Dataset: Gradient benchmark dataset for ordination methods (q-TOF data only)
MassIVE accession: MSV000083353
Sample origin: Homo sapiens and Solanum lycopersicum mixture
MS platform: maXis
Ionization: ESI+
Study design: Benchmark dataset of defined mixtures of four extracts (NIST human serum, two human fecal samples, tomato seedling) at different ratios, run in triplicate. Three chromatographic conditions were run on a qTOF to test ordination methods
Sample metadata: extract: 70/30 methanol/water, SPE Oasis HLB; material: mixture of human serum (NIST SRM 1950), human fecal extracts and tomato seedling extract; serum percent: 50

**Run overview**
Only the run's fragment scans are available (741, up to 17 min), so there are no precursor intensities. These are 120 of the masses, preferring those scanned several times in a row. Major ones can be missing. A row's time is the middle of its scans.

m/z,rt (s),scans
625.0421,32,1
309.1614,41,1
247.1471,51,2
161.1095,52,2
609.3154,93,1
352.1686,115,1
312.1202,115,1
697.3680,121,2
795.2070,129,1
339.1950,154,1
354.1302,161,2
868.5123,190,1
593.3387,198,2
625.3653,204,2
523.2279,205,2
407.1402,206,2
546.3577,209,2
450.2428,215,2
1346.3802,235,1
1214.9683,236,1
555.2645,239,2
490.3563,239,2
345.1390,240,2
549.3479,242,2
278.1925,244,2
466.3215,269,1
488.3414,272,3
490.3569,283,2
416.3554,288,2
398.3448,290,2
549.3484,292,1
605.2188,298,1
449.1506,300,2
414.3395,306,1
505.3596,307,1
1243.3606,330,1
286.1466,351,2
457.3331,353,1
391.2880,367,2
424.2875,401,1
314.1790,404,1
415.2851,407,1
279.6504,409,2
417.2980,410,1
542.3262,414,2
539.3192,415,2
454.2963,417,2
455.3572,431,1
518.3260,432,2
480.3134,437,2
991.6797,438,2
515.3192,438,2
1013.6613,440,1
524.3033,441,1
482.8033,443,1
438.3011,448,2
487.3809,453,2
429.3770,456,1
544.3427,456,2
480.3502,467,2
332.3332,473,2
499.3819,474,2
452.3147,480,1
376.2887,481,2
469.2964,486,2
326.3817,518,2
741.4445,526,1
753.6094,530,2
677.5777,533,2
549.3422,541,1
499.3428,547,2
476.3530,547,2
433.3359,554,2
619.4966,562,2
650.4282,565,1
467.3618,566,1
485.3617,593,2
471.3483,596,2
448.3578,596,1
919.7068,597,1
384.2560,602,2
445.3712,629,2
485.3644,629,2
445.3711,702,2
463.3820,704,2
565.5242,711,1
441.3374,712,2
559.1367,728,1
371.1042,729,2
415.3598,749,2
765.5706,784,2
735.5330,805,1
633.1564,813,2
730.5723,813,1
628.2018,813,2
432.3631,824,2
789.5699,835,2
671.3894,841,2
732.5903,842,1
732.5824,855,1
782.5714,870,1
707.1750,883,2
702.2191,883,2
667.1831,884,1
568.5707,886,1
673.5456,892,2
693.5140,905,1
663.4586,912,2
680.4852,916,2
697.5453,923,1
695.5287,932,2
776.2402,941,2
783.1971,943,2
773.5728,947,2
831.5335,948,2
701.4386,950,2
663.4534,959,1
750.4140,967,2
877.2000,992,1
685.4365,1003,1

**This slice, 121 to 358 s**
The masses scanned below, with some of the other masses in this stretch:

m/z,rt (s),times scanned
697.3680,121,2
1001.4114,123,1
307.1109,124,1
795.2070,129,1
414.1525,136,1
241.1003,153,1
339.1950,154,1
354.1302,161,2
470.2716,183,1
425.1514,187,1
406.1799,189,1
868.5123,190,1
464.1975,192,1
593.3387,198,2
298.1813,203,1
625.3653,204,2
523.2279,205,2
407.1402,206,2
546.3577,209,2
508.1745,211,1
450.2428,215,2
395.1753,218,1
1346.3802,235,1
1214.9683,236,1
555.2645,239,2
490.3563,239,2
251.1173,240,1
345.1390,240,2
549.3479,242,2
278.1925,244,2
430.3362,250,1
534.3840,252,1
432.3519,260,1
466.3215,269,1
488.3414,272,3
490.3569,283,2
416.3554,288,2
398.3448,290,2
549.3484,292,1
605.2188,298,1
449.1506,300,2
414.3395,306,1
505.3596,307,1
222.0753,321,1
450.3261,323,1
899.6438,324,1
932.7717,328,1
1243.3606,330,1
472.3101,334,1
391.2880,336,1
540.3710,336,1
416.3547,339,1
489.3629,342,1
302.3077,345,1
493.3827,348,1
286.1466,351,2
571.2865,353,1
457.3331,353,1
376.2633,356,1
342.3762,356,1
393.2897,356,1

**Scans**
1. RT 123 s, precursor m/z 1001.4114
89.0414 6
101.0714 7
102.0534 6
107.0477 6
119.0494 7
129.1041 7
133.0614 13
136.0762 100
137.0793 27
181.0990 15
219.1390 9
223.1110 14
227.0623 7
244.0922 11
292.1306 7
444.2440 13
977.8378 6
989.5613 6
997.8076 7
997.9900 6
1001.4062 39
Fragments with one fitting formula: 136.0762 C8H10NO+, 101.0714 C4H9N2O+. Often a marker: 136.0762 (tyrosine immonium); isomers are possible.

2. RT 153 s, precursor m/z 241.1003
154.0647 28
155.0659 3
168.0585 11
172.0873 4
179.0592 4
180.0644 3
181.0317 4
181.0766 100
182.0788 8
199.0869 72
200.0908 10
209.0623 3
C14H13N2O2+; most likely C14H12N2O2 as [M+H]+. No structure assigned.
Fragment ions:
  154.0647: C11H8N+ loss of C3H5NO2
  181.0766: C12H9N2+ loss of C2H4O2
  199.0869: C12H11N2O+ loss of C2H2O

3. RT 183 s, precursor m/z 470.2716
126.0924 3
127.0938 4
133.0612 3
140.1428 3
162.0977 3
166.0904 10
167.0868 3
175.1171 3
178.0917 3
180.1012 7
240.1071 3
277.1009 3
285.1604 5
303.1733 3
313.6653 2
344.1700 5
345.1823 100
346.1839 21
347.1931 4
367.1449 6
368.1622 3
Tentative composition C31H36NO3+. May be an in-source fragment.

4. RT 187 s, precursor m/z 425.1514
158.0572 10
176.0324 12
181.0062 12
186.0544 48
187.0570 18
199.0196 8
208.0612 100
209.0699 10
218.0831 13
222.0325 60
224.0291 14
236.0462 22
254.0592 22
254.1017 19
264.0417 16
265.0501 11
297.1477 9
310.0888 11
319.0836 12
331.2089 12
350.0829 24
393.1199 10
Tentative composition C20H26ClN2O6+.
Candidates for C20H25ClN2O6 [M+H]+, with the chance of each:
  5% CCOC(=O)C1=C(COCCN)NC(C)=C(C(=O)OC)C1c1c(O)cccc1Cl (in silico)
  4% CCOC(=O)C1=C(COCCN)NC(C)=C(C(=O)OC)C1c1cccc(O)c1Cl
  4% CCOC(=O)C1=C(COCCN)NC(C)=C(C(=O)OC)C1c1ccc(O)cc1Cl (in silico)
  87% something else
Fragment ions:
  186.0544: C11H8NO2+
  208.0612: C10H10NO4+
  218.0831: C15H10N2+•
  222.0325: C11H9ClNO2+
  254.1017: C12H16NO5+
  264.0417: C13H11ClNO3+
  265.0501: C13H12ClNO3+•
  297.1477: C19H21O3+
  319.0836: C16H16ClN2O3+
  393.1199: C19H22ClN2O5+ loss of CH4O

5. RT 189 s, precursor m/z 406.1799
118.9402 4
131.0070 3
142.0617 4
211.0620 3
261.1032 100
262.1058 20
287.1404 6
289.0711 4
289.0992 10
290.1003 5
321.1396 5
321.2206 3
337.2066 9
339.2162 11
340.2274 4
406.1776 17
Candidate ion formulas, none certain: C18H29N3NaO4S+, score 0.09.

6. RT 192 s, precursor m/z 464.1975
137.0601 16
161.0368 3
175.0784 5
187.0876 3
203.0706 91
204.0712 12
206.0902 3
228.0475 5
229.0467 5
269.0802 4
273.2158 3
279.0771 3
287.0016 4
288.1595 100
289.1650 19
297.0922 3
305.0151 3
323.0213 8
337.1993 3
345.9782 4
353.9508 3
C23H30NO9+; most likely C23H29NO9 as [M+H]+. No structure assigned. Class: Organooxygen compounds.
Candidates for C23H29NO9 [M+H]+, with the chance of each:
  21% COc1cc(C=CC=CC(=O)N2CCCCC2)ccc1OC1OC(C(=O)O)C(O)C(O)C1O (in silico)
  3% COc1ccc(C=CC=CC(=O)N2CCCCC2)cc1OC1OC(C(=O)O)C(O)C(O)C1O (in silico)
  76% something else
Fragment ions:
  137.0601: C8H9O2+
  203.0706: C12H11O3+
  288.1595: C17H22NO3+

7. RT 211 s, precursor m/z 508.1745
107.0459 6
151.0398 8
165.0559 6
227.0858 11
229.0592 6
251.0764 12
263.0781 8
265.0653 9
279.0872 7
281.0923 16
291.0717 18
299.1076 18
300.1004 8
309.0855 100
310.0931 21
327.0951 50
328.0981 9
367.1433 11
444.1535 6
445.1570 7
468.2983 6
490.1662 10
C26H26N3O8+; most likely C26H25N3O8 as [M+H]+. No structure assigned.
Fragment ions:
  107.0459: C2H7N2O3+
  151.0398: C8H7O3+
  227.0858: C18H11+
  251.0764: C9H15O8+
  279.0872: C14H15O6+
  281.0923: C16H13N2O3+
  299.1076: C21H15O2+
  309.0855: C14H15NO7+•
  310.0931: C14H16NO7+
  327.0951: C14H17NO8+•
  367.1433: C24H19N2O2+

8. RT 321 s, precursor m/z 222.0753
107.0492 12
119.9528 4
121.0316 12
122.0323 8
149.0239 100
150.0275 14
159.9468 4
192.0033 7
Tentative composition C9H13NNaO4+.
Fragment ions:
  107.0492: C7H7O+
  149.0239: C8H5O3+

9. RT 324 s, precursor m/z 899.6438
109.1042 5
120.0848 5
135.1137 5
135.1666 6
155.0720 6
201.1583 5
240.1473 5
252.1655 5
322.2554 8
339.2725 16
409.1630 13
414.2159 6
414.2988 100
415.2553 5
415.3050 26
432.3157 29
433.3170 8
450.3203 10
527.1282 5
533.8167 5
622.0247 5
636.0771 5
Ion formula C52H87N2O10+; adduct and structure open. Class: Steroids and steroid derivatives.
Fragment ions:
  135.1137: C5H15N2O2+
  409.1630: C24H25O6+
  414.2988: C26H40NO3+
  415.2553: C18H39O10+
  432.3157: C29H40N2O+•
  450.3203: C26H44NO5+

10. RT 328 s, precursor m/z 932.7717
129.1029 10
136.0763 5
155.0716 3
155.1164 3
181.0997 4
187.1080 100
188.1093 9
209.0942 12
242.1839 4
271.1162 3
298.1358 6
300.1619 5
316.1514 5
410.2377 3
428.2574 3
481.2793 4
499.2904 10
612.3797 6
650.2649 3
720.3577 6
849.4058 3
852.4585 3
Fragments with one fitting formula: 136.0763 C8H10NO+, 129.1029 C6H13N2O+.

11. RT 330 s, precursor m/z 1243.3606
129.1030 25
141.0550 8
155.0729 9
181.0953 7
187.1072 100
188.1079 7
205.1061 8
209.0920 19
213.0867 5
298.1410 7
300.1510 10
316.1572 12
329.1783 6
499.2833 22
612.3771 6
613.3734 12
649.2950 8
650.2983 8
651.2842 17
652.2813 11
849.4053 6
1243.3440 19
Fragments with one fitting formula: 141.0550 C7H9O3+, 129.1030 C6H13N2O+.

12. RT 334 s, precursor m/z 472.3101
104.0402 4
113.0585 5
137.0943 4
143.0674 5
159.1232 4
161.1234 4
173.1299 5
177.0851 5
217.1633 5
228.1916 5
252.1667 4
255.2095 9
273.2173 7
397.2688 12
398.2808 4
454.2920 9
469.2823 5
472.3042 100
Tentative composition C28H42NO5+. A better scan would help confirm this.

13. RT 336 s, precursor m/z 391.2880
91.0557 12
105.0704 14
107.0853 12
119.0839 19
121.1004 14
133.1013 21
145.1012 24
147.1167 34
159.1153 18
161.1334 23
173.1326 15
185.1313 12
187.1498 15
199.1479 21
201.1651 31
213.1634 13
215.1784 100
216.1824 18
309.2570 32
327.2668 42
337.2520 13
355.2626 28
Ion formula C24H39O4+; adduct and structure open.
Fragment ions:
  105.0704: C8H9+
  107.0853: C8H11+
  121.1004: C9H13+
  133.1013: C10H13+
  145.1012: C11H13+
  147.1167: C11H15+
  161.1334: C12H17+
  173.1326: C13H17+
  199.1479: C15H19+
  213.1634: C16H21+
  309.2570: C23H33+
  337.2520: C24H33O+ loss of 3 H2O
  355.2626: C24H35O2+ loss of 2 H2O

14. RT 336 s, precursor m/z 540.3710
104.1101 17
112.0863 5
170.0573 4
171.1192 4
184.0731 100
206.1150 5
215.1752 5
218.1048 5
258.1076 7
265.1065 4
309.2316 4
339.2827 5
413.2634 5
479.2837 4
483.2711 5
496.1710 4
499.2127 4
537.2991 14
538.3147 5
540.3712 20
Tentative composition C26H55NO8P+.
Fragment ions:
  170.0573: C4H13NO4P+
  184.0731: C5H15NO4P+
  265.1065: C14H17O5+
  540.3712: precursor

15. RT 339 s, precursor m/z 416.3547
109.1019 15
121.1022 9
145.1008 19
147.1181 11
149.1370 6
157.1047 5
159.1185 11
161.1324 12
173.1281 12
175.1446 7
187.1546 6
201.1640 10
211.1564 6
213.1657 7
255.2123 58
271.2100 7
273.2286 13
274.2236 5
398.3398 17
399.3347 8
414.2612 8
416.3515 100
Ion formula C27H46NO2+; adduct and structure open.

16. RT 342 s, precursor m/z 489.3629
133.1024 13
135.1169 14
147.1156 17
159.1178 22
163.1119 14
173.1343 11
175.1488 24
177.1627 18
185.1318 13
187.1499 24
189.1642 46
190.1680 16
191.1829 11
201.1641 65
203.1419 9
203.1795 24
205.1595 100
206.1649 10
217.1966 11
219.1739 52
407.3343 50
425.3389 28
Likely euscaphic acid, CC1CCC2(C(=O)O)CCC3(C)C(=CCC4C5(C)CC(O)C(O)C(C)(C)C5CCC43C)C2C1(C)O or a close isomer (C30H48O5, [M+H]+). Class: Prenol lipids.
Candidates for C30H48O5 [M+H]+, with the chance of each:
  32% euscaphic acid, CC1CCC2(C(=O)O)CCC3(C)C(=CCC4C5(C)CC(O)C(O)C(C)(C)C5CCC43C)C2C1(C)O
  7% arjunic acid, CC1(C)CCC2(C(=O)O)CCC3(C)C(=CCC4C5(C)CC(O)C(O)C(C)(C)C5CCC43C)C2C1O
  4% CC(C(=O)O)C1(O)CCC2C3=CCC4C5(C)CC(O)C(O)C(C)(C)C5CCC4(C)C3(C)CCC21C
  4% CC1(C)CCC2(C(=O)O)CCC3(C)C(=CCC4C5(C)CC(O)C(O)C(C)(C)C5CCC43C)C2(O)C1
  53% something else
Fragment ions:
  135.1169: C10H15+
  159.1178: C12H15+
  163.1119: C11H15O+
  175.1488: C13H19+
  185.1318: C14H17+
  189.1642: C14H21+
  201.1641: C15H21+
  203.1795: C15H23+
  205.1595: C14H21O+
  219.1739: C15H23O+

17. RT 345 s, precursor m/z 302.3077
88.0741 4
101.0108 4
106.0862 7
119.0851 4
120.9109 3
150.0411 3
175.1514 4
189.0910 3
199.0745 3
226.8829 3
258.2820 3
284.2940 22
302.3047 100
Ion formula C18H40NO2+; adduct and structure open. A better scan would help confirm this.

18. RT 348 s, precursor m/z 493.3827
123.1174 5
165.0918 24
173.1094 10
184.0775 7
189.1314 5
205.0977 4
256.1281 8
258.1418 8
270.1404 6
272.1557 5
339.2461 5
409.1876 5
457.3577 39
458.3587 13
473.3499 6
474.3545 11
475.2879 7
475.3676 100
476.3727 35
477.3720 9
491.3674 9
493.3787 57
Losses from the precursor: H2O to 475.3676, 2 H2O to 457.3577. Fragments with one fitting formula: 165.0918 C10H13O2+, 123.1174 C9H15+.

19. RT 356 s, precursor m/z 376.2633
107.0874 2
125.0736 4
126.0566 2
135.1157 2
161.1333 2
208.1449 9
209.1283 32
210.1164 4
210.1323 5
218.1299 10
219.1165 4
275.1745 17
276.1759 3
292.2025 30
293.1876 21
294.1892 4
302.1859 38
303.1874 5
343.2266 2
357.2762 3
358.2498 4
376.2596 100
[M+H]+ of C21H33N3O3; best candidate, uncertain: CC(C)(C)C(=O)Nc1cc(NC(=O)C(C)(C)C)cc(NC(=O)C(C)(C)C)c1. Class: Benzene and substituted derivatives.
Candidates for C21H33N3O3 [M+H]+, with the chance of each:
  51% CC(C)(C)C(=O)Nc1cc(NC(=O)C(C)(C)C)cc(NC(=O)C(C)(C)C)c1
  49% something else
Fragment ions:
  161.1333: C12H17+
  208.1449: C11H18N3O+
  209.1283: C11H17N2O2+
  275.1745: C16H23N2O2+
  292.2025: C16H26N3O2+ loss of C5H8O
  293.1876: C19H23N3+•
  302.1859: C17H24N3O2+ loss of C4H10O
  358.2498: C21H32N3O2+ loss of H2O
  376.2596: precursor

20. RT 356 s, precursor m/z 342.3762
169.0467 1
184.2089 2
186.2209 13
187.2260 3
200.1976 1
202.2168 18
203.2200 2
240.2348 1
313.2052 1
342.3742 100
Candidate ion formulas, none certain: C22H48NO+, score 0.70. If C22H48NO+: fragment formulas: 202.2168 C12H28NO+, 186.2209 C12H28N+.

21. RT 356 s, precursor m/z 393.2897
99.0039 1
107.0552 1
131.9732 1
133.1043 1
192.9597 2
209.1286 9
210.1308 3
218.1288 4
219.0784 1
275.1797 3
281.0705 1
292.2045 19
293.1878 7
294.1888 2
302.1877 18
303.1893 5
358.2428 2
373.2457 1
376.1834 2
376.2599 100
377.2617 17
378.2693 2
Appears at about the same time as scan 19, and the two masses fit one molecule, C21H33N3O3, as [M+H]+ there and [M+NH4]+ here. That would make the ion C21H37N4O3+.
Candidates for C21H33N3O3 [M+NH4]+, with the chance of each:
  58% CC(C)(C)C(=O)Nc1cc(NC(=O)C(C)(C)C)cc(NC(=O)C(C)(C)C)c1
  5% N-[3,5-bis(2-methylbutanoylamino)phenyl]-2-methylbutanamide, CCC(C)C(=O)Nc1cc(NC(=O)C(C)CC)cc(NC(=O)C(C)CC)c1
  37% something else
Fragment ions:
  209.1286: C11H17N2O2+
  292.2045: C18H28O3+•
  302.1877: C19H26O3+•
  376.2599: C21H34N3O3+ loss of NH3

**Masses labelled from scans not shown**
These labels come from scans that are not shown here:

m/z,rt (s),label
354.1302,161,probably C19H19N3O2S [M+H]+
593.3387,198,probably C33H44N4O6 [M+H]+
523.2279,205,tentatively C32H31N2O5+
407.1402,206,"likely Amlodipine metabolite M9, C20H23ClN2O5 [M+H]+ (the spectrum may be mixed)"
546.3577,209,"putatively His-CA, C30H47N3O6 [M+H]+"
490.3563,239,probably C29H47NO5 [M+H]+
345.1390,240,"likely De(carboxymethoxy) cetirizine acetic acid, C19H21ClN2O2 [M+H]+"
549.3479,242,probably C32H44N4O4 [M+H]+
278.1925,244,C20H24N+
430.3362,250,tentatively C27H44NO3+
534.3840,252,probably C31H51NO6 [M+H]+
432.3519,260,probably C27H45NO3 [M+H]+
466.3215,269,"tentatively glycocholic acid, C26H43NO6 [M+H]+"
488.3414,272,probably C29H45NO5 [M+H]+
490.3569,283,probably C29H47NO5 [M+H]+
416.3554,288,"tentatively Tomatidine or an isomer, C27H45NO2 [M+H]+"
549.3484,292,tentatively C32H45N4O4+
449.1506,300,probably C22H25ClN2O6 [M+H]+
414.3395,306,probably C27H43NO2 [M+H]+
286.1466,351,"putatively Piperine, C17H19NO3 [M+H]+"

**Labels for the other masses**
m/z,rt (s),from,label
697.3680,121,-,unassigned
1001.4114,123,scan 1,unassigned
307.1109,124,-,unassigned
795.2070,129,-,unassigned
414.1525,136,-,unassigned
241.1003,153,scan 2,probably C14H12N2O2 [M+H]+
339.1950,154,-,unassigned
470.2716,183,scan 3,tentatively C31H36NO3+
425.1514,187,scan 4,tentatively C20H26ClN2O6+
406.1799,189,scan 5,unassigned
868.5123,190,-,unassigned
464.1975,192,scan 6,probably C23H29NO9 [M+H]+
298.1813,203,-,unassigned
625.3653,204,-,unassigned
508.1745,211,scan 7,probably C26H25N3O8 [M+H]+
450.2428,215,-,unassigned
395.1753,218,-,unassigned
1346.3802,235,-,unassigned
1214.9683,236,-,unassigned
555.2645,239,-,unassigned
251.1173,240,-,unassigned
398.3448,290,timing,probably [M+H-H2O]+ of the molecule that gives 416.3554 (tentatively Tomatidine or an isomer)
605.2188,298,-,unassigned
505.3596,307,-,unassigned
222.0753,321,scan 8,tentatively C9H13NNaO4+
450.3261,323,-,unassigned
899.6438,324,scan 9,C52H87N2O10+
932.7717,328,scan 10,unassigned
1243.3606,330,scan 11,unassigned
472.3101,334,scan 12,tentatively C28H42NO5+
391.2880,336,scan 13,C24H39O4+
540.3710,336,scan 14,tentatively C26H55NO8P+
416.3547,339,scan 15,probably C27H46NO2+
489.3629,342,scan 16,"likely euscaphic acid or an isomer, C30H48O5 [M+H]+"
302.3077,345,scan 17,probably C18H40NO2+
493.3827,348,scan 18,unassigned
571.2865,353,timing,probably [2M+H]+ of the molecule that gives 286.1466 (putatively Piperine)
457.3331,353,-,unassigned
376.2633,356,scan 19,"tentatively CC(C)(C)C(=O)Nc1cc(NC(=O)C(C)(C)C)cc(NC(=O)C(C)(C)C)c1, C21H33N3O3 [M+H]+, usually a lab contaminant"
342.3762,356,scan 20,unassigned
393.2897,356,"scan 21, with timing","probably [M+NH4]+ of the molecule that gives 376.2633 (C21H33N3O3), usually a lab contaminant"

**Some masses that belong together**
- At 288 s, 2 masses probably come from one molecule, tentatively Tomatidine or an isomer (C27H45NO2): 416.3554 [M+H]+ and 398.3448 [M+H-H2O]+.
- At 351 s, 2 masses probably come from one molecule, putatively Piperine (C17H19NO3): 286.1466 [M+H]+ and 571.2865 [2M+H]+.
- At 356 s, 2 masses probably come from one molecule, tentatively CC(C)(C)C(=O)Nc1cc(NC(=O)C(C)(C)C)cc(NC(=O)C(C)(C)C)c1 (C21H33N3O3), usually a lab contaminant: 376.2633 [M+H]+ and 393.2897 [M+NH4]+.